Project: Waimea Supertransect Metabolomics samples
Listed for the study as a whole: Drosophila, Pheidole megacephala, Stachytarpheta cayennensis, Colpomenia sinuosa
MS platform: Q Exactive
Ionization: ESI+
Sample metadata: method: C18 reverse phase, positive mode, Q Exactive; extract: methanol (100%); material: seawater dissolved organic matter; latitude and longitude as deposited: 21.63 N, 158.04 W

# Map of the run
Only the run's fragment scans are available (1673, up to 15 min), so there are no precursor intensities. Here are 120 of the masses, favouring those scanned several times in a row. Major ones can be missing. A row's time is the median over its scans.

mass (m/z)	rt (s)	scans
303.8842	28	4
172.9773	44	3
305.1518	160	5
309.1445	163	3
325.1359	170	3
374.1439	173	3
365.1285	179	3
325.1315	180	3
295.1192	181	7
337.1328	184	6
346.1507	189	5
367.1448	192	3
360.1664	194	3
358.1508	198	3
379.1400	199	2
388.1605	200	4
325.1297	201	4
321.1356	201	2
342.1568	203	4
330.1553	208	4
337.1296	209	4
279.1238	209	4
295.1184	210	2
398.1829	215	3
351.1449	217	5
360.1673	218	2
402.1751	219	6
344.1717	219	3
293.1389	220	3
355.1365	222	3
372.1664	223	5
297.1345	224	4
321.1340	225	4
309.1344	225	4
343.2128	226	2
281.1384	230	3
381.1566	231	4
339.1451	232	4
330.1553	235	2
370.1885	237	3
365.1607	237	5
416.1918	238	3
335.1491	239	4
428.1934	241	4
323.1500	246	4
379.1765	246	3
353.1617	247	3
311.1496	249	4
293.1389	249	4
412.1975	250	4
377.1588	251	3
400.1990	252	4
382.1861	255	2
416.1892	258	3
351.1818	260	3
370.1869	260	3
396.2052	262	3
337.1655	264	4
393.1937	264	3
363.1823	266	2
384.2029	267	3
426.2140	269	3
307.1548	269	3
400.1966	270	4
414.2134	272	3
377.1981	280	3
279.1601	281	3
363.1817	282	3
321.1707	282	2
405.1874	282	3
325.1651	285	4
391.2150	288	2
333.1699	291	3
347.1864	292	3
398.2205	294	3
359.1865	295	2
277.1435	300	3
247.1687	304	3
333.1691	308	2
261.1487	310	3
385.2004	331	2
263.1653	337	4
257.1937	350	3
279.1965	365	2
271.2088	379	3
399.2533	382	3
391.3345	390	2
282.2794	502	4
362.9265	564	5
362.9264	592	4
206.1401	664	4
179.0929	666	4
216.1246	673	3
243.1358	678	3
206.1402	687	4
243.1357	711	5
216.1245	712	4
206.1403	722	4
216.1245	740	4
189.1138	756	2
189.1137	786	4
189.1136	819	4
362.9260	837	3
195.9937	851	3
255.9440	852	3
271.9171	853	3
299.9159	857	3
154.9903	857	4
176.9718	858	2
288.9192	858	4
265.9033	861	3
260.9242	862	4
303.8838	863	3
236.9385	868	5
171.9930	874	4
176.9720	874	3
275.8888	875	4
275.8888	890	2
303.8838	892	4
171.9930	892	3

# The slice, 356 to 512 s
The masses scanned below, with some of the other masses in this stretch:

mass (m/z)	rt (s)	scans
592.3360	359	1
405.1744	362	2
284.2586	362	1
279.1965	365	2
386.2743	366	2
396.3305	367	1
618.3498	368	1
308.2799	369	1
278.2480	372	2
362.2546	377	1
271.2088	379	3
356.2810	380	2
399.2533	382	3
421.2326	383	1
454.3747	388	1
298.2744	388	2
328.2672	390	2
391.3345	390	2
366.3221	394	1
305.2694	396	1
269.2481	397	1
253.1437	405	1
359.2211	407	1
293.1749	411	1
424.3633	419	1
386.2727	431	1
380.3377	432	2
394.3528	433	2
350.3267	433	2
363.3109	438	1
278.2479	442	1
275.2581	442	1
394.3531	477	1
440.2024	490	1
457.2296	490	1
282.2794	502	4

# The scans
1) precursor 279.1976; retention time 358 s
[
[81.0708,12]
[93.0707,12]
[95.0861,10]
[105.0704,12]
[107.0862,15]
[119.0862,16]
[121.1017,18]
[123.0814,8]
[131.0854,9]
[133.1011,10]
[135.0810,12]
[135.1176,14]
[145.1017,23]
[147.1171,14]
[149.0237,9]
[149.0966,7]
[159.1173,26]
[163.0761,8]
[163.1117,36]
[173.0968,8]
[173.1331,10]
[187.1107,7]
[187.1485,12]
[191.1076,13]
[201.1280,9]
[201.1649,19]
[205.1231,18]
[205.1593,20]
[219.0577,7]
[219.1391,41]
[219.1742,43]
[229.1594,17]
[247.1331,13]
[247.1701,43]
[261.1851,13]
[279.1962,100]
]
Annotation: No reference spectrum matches. No confident formula. Small ions: 173.1331 C13H17+, 159.1173 C12H15+, 147.1171 C11H15+, 145.1017 C11H13+, 135.1176 C10H15+, 135.0810 C9H11O+, 123.0814 C8H11O+, 121.1017 C9H13+, 119.0862 C9H11+, 107.0862 C8H11+, 105.0704 C8H9+, 95.0861 C7H11+, 93.0707 C7H9+, 81.0708 C6H9+.

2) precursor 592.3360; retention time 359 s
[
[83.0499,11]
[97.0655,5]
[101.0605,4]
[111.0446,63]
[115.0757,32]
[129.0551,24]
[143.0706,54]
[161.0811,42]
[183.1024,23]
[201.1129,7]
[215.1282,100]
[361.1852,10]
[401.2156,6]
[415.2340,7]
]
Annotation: C28H50NO12+; most likely C28H46O12 as [M+NH4]+. No structure assigned. Confidence 0.98.
Peak formulas, by exact mass: 83.0499 = C5H7O+; 97.0655 = C6H9O+; 101.0605 = C5H9O2+; 111.0446 = C6H7O2+; 115.0757 = C6H11O2+; 129.0551 = C6H9O3+; 143.0706 = C7H11O3+; 161.0811 = C7H13O4+; 183.1024 = C10H15O3+; 201.1129 = C10H17O4+; 215.1282 = C11H19O4+; 415.2340 = C21H35O8+

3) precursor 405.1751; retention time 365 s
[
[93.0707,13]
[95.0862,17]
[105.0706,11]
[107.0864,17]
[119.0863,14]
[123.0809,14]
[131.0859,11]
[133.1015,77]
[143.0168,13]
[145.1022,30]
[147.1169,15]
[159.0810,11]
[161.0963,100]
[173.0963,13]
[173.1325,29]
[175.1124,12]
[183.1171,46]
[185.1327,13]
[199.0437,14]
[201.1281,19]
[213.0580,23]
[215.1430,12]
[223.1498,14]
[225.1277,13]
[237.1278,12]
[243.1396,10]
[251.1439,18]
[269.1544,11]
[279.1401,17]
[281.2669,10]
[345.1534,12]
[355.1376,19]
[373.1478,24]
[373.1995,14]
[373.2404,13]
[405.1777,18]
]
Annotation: Ion formula probably C18H29O10+. Confidence 0.59.
Peak formulas, by exact mass: 93.0707 = C7H9+; 95.0862 = C7H11+; 105.0706 = C8H9+; 107.0864 = C8H11+; 119.0863 = C9H11+; 123.0809 = C8H11O+; 131.0859 = C10H11+; 133.1015 = C10H13+; 145.1022 = C11H13+; 147.1169 = C11H15+; 159.0810 = C11H11O+; 161.0963 = C11H13O+; 173.0963 = C12H13O+; 173.1325 = C13H17+; 175.1124 = C12H15O+; 183.1171 = C14H15+; 185.1327 = C14H17+; 201.1281 = C14H17O+; 223.1498 = C17H19+; 225.1277 = C16H17O+; 237.1278 = C17H17O+; 243.1396 = C16H19O2+; 405.1777 = C18H29O10+ (precursor)

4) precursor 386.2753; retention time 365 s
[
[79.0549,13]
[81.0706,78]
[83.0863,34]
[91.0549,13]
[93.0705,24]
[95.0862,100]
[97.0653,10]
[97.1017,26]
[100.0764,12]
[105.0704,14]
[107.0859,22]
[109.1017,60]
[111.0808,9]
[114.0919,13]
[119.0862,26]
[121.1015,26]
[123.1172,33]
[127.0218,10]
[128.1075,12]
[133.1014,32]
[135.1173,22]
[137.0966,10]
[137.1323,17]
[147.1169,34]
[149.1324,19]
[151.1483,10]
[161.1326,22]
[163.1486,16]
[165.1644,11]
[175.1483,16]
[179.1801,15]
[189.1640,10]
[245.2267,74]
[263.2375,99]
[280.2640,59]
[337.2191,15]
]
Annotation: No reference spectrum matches. No confident formula. Small ions: 165.1644 C12H21+, 163.1486 C12H19+, 161.1326 C12H17+, 151.1483 C11H19+, 149.1324 C11H17+, 147.1169 C11H15+, 137.0966 C9H13O+, 135.1173 C10H15+, 133.1014 C10H13+, 128.1075 C7H14NO+, 123.1172 C9H15+, 121.1015 C9H13+, 119.0862 C9H11+, 114.0919 C6H12NO+, 111.0808 C7H11O+, 109.1017 C8H13+, 107.0859 C8H11+, 105.0704 C8H9+, 100.0764 C5H10NO+, 97.1017 C7H13+, 97.0653 C6H9O+, 95.0862 C7H11+, 93.0705 C7H9+, 91.0549 C7H7+, 83.0863 C6H11+, 81.0706 C6H9+, 79.0549 C6H7+.

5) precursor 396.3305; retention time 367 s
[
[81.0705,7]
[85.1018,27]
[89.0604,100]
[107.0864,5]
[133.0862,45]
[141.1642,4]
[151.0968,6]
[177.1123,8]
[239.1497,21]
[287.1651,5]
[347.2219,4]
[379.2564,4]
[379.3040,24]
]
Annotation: C20H46NO6+; most likely C20H42O6 as [M+NH4]+. No structure assigned. Confidence 0.95.
Structure candidates for C20H42O6 [M+NH4]+, most likely first: 2-[2-[2-[2-(2-decoxyethoxy)ethoxy]ethoxy]ethoxy]ethanol, CCCCCCCCCCOCCOCCOCCOCCOCCO (52%); CCCCC(C)CCCCOCCOCCOCCOCCOCCO (6%); CCCCCCC(C)CCOCCOCCOCCOCCOCCO (5%); CC(C)CCCCCCCOCCOCCOCCOCCOCCO (4%); CCCCCC(C)CCCOCCOCCOCCOCCOCCO (4%); not listed (29%)
Peak formulas, by exact mass: 81.0705 = C6H9+; 85.1018 = C6H13+; 89.0604 = C4H9O2+; 107.0864 = C8H11+; 133.0862 = C6H13O3+; 141.1642 = C10H21+; 151.0968 = C6H15O4+; 177.1123 = C8H17O4+; 239.1497 = C10H23O6+

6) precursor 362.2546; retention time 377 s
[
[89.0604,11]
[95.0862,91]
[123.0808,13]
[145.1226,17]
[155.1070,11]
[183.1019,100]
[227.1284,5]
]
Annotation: Ion formula probably C18H36NO6+. Confidence 0.78.
Peak formulas, by exact mass: 89.0604 = C4H9O2+; 95.0862 = C7H11+; 123.0808 = C8H11O+; 145.1226 = C8H17O2+; 155.1070 = C9H15O2+; 183.1019 = C10H15O3+

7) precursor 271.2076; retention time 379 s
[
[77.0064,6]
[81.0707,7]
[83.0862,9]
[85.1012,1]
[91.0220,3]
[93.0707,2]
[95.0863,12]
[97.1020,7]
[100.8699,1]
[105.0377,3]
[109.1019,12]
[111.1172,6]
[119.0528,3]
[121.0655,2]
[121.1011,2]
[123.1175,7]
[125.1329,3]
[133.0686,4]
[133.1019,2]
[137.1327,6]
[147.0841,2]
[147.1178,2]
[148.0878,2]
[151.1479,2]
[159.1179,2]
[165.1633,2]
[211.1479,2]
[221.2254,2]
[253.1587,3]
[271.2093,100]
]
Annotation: C16H31OS+; most likely C16H30OS as [M+H]+. No structure assigned. Confidence 0.86.
Peak formulas, by exact mass: 77.0064 = C2H5OS+; 81.0707 = C6H9+; 83.0862 = C6H11+; 85.1012 = C6H13+; 91.0220 = C3H7OS+; 93.0707 = C7H9+; 95.0863 = C7H11+; 97.1020 = C7H13+; 105.0377 = C4H9OS+; 109.1019 = C8H13+; 111.1172 = C8H15+; 119.0528 = C5H11OS+; 121.1011 = C9H13+; 123.1175 = C9H15+; 125.1329 = C9H17+; 133.0686 = C6H13OS+; 133.1019 = C10H13+; 137.1327 = C10H17+; 147.0841 = C7H15OS+; 147.1178 = C11H15+; 151.1479 = C11H19+; 271.2093 = C16H31OS+ (precursor)

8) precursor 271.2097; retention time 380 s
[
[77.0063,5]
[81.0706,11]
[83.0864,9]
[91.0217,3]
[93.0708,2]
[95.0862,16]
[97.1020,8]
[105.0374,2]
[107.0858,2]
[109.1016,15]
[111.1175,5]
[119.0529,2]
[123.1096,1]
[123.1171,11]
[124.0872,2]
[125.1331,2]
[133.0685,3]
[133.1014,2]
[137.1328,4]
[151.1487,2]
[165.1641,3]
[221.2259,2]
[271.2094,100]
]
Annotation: C16H31OS+; most likely C16H30OS as [M+H]+. No structure assigned. Confidence 0.87.
Peak formulas, by exact mass: 77.0063 = C2H5OS+; 81.0706 = C6H9+; 83.0864 = C6H11+; 91.0217 = C3H7OS+; 93.0708 = C7H9+; 95.0862 = C7H11+; 97.1020 = C7H13+; 105.0374 = C4H9OS+; 107.0858 = C8H11+; 109.1016 = C8H13+; 111.1175 = C8H15+; 119.0529 = C5H11OS+; 123.1171 = C9H15+; 125.1331 = C9H17+; 133.0685 = C6H13OS+; 133.1014 = C10H13+; 137.1328 = C10H17+; 151.1487 = C11H19+; 165.1641 = C12H21+; 271.2094 = C16H31OS+ (precursor)

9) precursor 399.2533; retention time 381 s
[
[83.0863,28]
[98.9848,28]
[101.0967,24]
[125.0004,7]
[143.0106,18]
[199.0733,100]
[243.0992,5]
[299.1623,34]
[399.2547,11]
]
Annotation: [M+H]+ of C18H39O7P, probably Tri(butoxyethyl)phosphate, CCCCOCCOP(=O)(OCCOCCCC)OCCOCCCC. Confidence 0.88. Class: Organic phosphoric acids and derivatives.
Structure candidates for C18H39O7P [M+H]+, most likely first: Tri(butoxyethyl)phosphate, CCCCOCCOP(=O)(OCCOCCCC)OCCOCCCC (88%); not listed (12%)
Peak formulas, by exact mass: 83.0863 = C6H11+; 98.9848 = H4O4P+; 101.0967 = C6H13O+ (*CCOCCCC); 125.0004 = C2H6O4P+; 143.0106 = C2H8O5P+; 199.0733 = C6H16O5P+; 243.0992 = C8H20O6P+; 299.1623 = C12H28O6P+ (*OP(=O)(OCCOCCCC)OCCOCCCC); 399.2547 = C18H40O7P+ (precursor)

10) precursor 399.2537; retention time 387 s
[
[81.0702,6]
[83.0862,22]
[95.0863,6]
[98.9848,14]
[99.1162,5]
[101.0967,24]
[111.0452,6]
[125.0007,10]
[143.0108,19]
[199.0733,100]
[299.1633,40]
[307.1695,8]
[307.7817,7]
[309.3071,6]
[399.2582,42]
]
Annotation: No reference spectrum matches. No confident formula. Small ions: 111.0452 C6H7O2+, 101.0967 C6H13O+, 95.0863 C7H11+, 83.0862 C6H11+, 81.0702 C6H9+.

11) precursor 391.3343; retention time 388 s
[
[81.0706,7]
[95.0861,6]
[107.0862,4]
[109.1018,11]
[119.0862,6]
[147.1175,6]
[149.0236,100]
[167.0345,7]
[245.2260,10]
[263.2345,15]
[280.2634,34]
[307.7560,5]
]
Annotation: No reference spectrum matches. No confident formula. Small ions: 147.1175 C11H15+, 119.0862 C9H11+, 109.1018 C8H13+, 95.0861 C7H11+, 81.0706 C6H9+.

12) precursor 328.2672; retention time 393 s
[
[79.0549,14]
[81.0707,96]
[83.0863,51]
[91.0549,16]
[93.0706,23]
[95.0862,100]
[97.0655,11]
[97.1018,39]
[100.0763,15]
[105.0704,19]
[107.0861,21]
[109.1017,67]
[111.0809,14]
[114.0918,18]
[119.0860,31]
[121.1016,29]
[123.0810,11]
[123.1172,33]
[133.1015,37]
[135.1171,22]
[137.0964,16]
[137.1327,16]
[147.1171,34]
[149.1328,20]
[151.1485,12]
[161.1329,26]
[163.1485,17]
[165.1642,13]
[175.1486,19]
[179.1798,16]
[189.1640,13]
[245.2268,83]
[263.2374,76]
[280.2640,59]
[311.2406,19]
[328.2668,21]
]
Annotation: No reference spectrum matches. Tentative formulas, best first: C19H38NOS+, score 0.31. Mass differences fit CH4S to 280.2640. Small ions: 165.1642 C12H21+, 151.1485 C11H19+, 137.1327 C10H17+, 123.1172 C9H15+, 123.0810 C8H11O+, 121.1016 C9H13+, 119.0860 C9H11+, 114.0918 C6H12NO+, 111.0809 C7H11O+, 109.1017 C8H13+, 107.0861 C8H11+, 105.0704 C8H9+, 100.0763 C5H10NO+, 97.1018 C7H13+, 97.0655 C6H9O+, 95.0862 C7H11+, 93.0706 C7H9+, 91.0549 C7H7+, 83.0863 C6H11+, 81.0707 C6H9+, 79.0549 C6H7+. Commonly read as 91.0549 (benzyl or tropylium), though other structures fit.

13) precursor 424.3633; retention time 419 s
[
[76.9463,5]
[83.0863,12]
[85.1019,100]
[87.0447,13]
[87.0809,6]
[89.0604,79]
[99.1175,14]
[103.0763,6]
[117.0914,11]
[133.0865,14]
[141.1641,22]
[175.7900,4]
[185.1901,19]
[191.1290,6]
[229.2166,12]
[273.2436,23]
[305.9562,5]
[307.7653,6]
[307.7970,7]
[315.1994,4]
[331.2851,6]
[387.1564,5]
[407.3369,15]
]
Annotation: Tentatively Laureth-5, CCCCCCCCCCCCOCCOCCOCCOCCOCCO or a related isomer (C22H46O6, [M+NH4]+). Confidence 0.70. Class: Organooxygen compounds.
Peak formulas, by exact mass: 83.0863 = C6H11+; 85.1019 = C6H13+; 87.0447 = C4H7O2+; 87.0809 = C5H11O+; 99.1175 = C7H15+; 103.0763 = C5H11O2+; 117.0914 = C6H13O2+; 141.1641 = C10H21+; 185.1901 = C12H25O+; 191.1290 = C9H19O4+; 229.2166 = C14H29O2+; 331.2851 = C19H39O4+; 407.3369 = C22H47O6+

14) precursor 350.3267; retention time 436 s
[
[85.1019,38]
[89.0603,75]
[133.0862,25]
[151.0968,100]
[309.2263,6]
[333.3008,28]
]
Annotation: Tentatively 2-[2-(2-tridecoxyethoxy)ethoxy]ethanol, CCCCCCCCCCCCCOCCOCCOCCO or a related isomer (C19H40O4, [M+NH4]+). Confidence 0.57.
Peak formulas, by exact mass: 85.1019 = C6H13+; 151.0968 = C6H15O4+; 333.3008 = C19H41O4+

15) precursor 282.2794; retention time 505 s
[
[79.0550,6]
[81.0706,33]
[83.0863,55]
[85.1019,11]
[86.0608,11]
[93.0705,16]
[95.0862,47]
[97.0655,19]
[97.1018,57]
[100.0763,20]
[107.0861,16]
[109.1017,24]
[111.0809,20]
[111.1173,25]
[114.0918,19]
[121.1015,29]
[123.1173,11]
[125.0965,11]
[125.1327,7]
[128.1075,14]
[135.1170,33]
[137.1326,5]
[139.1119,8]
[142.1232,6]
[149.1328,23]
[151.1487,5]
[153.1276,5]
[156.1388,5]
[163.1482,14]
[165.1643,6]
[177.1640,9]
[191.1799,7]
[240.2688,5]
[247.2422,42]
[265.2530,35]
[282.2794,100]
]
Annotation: Tentatively the lipid FA 18:1 amide (C18H35NO, [M+H]+). Confidence 0.52.
Peak formulas, by exact mass: 79.0550 = C6H7+; 81.0706 = C6H9+; 83.0863 = C6H11+; 85.1019 = C6H13+; 86.0608 = C4H8NO+; 93.0705 = C7H9+; 95.0862 = C7H11+; 97.0655 = C6H9O+; 97.1018 = C7H13+; 100.0763 = C5H10NO+; 107.0861 = C8H11+; 109.1017 = C8H13+; 111.0809 = C7H11O+; 111.1173 = C8H15+; 114.0918 = C6H12NO+; 121.1015 = C9H13+; 123.1173 = C9H15+; 125.0965 = C8H13O+; 125.1327 = C9H17+; 128.1075 = C7H14NO+; 135.1170 = C10H15+; 137.1326 = C10H17+; 139.1119 = C9H15O+; 142.1232 = C8H16NO+; 149.1328 = C11H17+; 151.1487 = C11H19+; 153.1276 = C10H17O+; 156.1388 = C9H18NO+; 165.1643 = C12H21+; 240.2688 = C16H34N+; 247.2422 = C18H31+; 265.2530 = C18H33O+; 282.2794 = C18H36NO+ (precursor)

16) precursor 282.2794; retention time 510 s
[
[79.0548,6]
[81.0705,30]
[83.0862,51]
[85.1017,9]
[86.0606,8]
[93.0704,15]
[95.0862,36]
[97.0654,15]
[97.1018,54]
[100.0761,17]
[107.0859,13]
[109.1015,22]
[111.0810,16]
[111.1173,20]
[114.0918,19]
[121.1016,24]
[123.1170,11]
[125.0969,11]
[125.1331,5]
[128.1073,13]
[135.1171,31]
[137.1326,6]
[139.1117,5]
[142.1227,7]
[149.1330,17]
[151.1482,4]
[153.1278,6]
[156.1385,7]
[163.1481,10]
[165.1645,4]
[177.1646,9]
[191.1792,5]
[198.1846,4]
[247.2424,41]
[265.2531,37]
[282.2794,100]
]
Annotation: Tentatively the lipid FA 18:1 amide (C18H35NO, [M+H]+). Confidence 0.52.
Peak formulas, by exact mass: 79.0548 = C6H7+; 81.0705 = C6H9+; 83.0862 = C6H11+; 85.1017 = C6H13+; 86.0606 = C4H8NO+; 93.0704 = C7H9+; 95.0862 = C7H11+; 97.0654 = C6H9O+; 97.1018 = C7H13+; 100.0761 = C5H10NO+; 107.0859 = C8H11+; 109.1015 = C8H13+; 111.0810 = C7H11O+; 111.1173 = C8H15+; 114.0918 = C6H12NO+; 121.1016 = C9H13+; 123.1170 = C9H15+; 125.0969 = C8H13O+; 125.1331 = C9H17+; 128.1073 = C7H14NO+; 135.1171 = C10H15+; 137.1326 = C10H17+; 139.1117 = C9H15O+; 142.1227 = C8H16NO+; 149.1330 = C11H17+; 151.1482 = C11H19+; 153.1278 = C10H17O+; 156.1385 = C9H18NO+; 165.1645 = C12H21+; 247.2424 = C18H31+; 265.2531 = C18H33O+; 282.2794 = C18H36NO+ (precursor)

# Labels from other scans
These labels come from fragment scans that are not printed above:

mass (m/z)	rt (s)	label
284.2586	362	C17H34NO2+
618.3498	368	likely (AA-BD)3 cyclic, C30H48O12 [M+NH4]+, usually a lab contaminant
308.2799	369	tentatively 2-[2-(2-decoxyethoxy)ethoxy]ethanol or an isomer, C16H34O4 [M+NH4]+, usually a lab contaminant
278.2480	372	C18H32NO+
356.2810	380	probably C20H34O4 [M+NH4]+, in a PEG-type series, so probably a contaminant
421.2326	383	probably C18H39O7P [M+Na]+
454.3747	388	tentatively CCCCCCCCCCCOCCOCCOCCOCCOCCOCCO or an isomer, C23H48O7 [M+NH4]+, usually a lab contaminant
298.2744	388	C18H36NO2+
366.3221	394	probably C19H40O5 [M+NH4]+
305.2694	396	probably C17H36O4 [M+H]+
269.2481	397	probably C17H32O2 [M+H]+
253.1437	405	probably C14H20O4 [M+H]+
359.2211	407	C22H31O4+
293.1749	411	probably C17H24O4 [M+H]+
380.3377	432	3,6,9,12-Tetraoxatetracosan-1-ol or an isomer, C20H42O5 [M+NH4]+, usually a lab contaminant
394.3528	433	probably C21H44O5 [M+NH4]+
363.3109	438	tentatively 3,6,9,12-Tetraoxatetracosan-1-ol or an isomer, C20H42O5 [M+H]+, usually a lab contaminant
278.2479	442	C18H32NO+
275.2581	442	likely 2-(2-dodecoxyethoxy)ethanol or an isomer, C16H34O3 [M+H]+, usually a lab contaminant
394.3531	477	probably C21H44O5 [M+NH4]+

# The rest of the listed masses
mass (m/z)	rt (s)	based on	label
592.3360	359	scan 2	probably C28H46O12 [M+NH4]+
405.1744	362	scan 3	tentatively C18H29O10+
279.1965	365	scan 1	unknown
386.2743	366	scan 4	unknown
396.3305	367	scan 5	probably C20H42O6 [M+NH4]+
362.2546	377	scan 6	tentatively C18H36NO6+
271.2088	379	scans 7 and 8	probably C16H30OS [M+H]+
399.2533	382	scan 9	likely Tri(butoxyethyl)phosphate, C18H39O7P [M+H]+, usually a lab contaminant
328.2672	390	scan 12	unknown
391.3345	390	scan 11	unknown
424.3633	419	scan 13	tentatively Laureth-5 or an isomer, C22H46O6 [M+NH4]+, usually a lab contaminant
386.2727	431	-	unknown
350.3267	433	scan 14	tentatively 2-[2-(2-tridecoxyethoxy)ethoxy]ethanol or an isomer, C19H40O4 [M+NH4]+, usually a lab contaminant
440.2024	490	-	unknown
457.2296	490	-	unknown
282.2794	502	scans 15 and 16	tentatively FA 18:1 amide, C18H35NO [M+H]+, usually a lab contaminant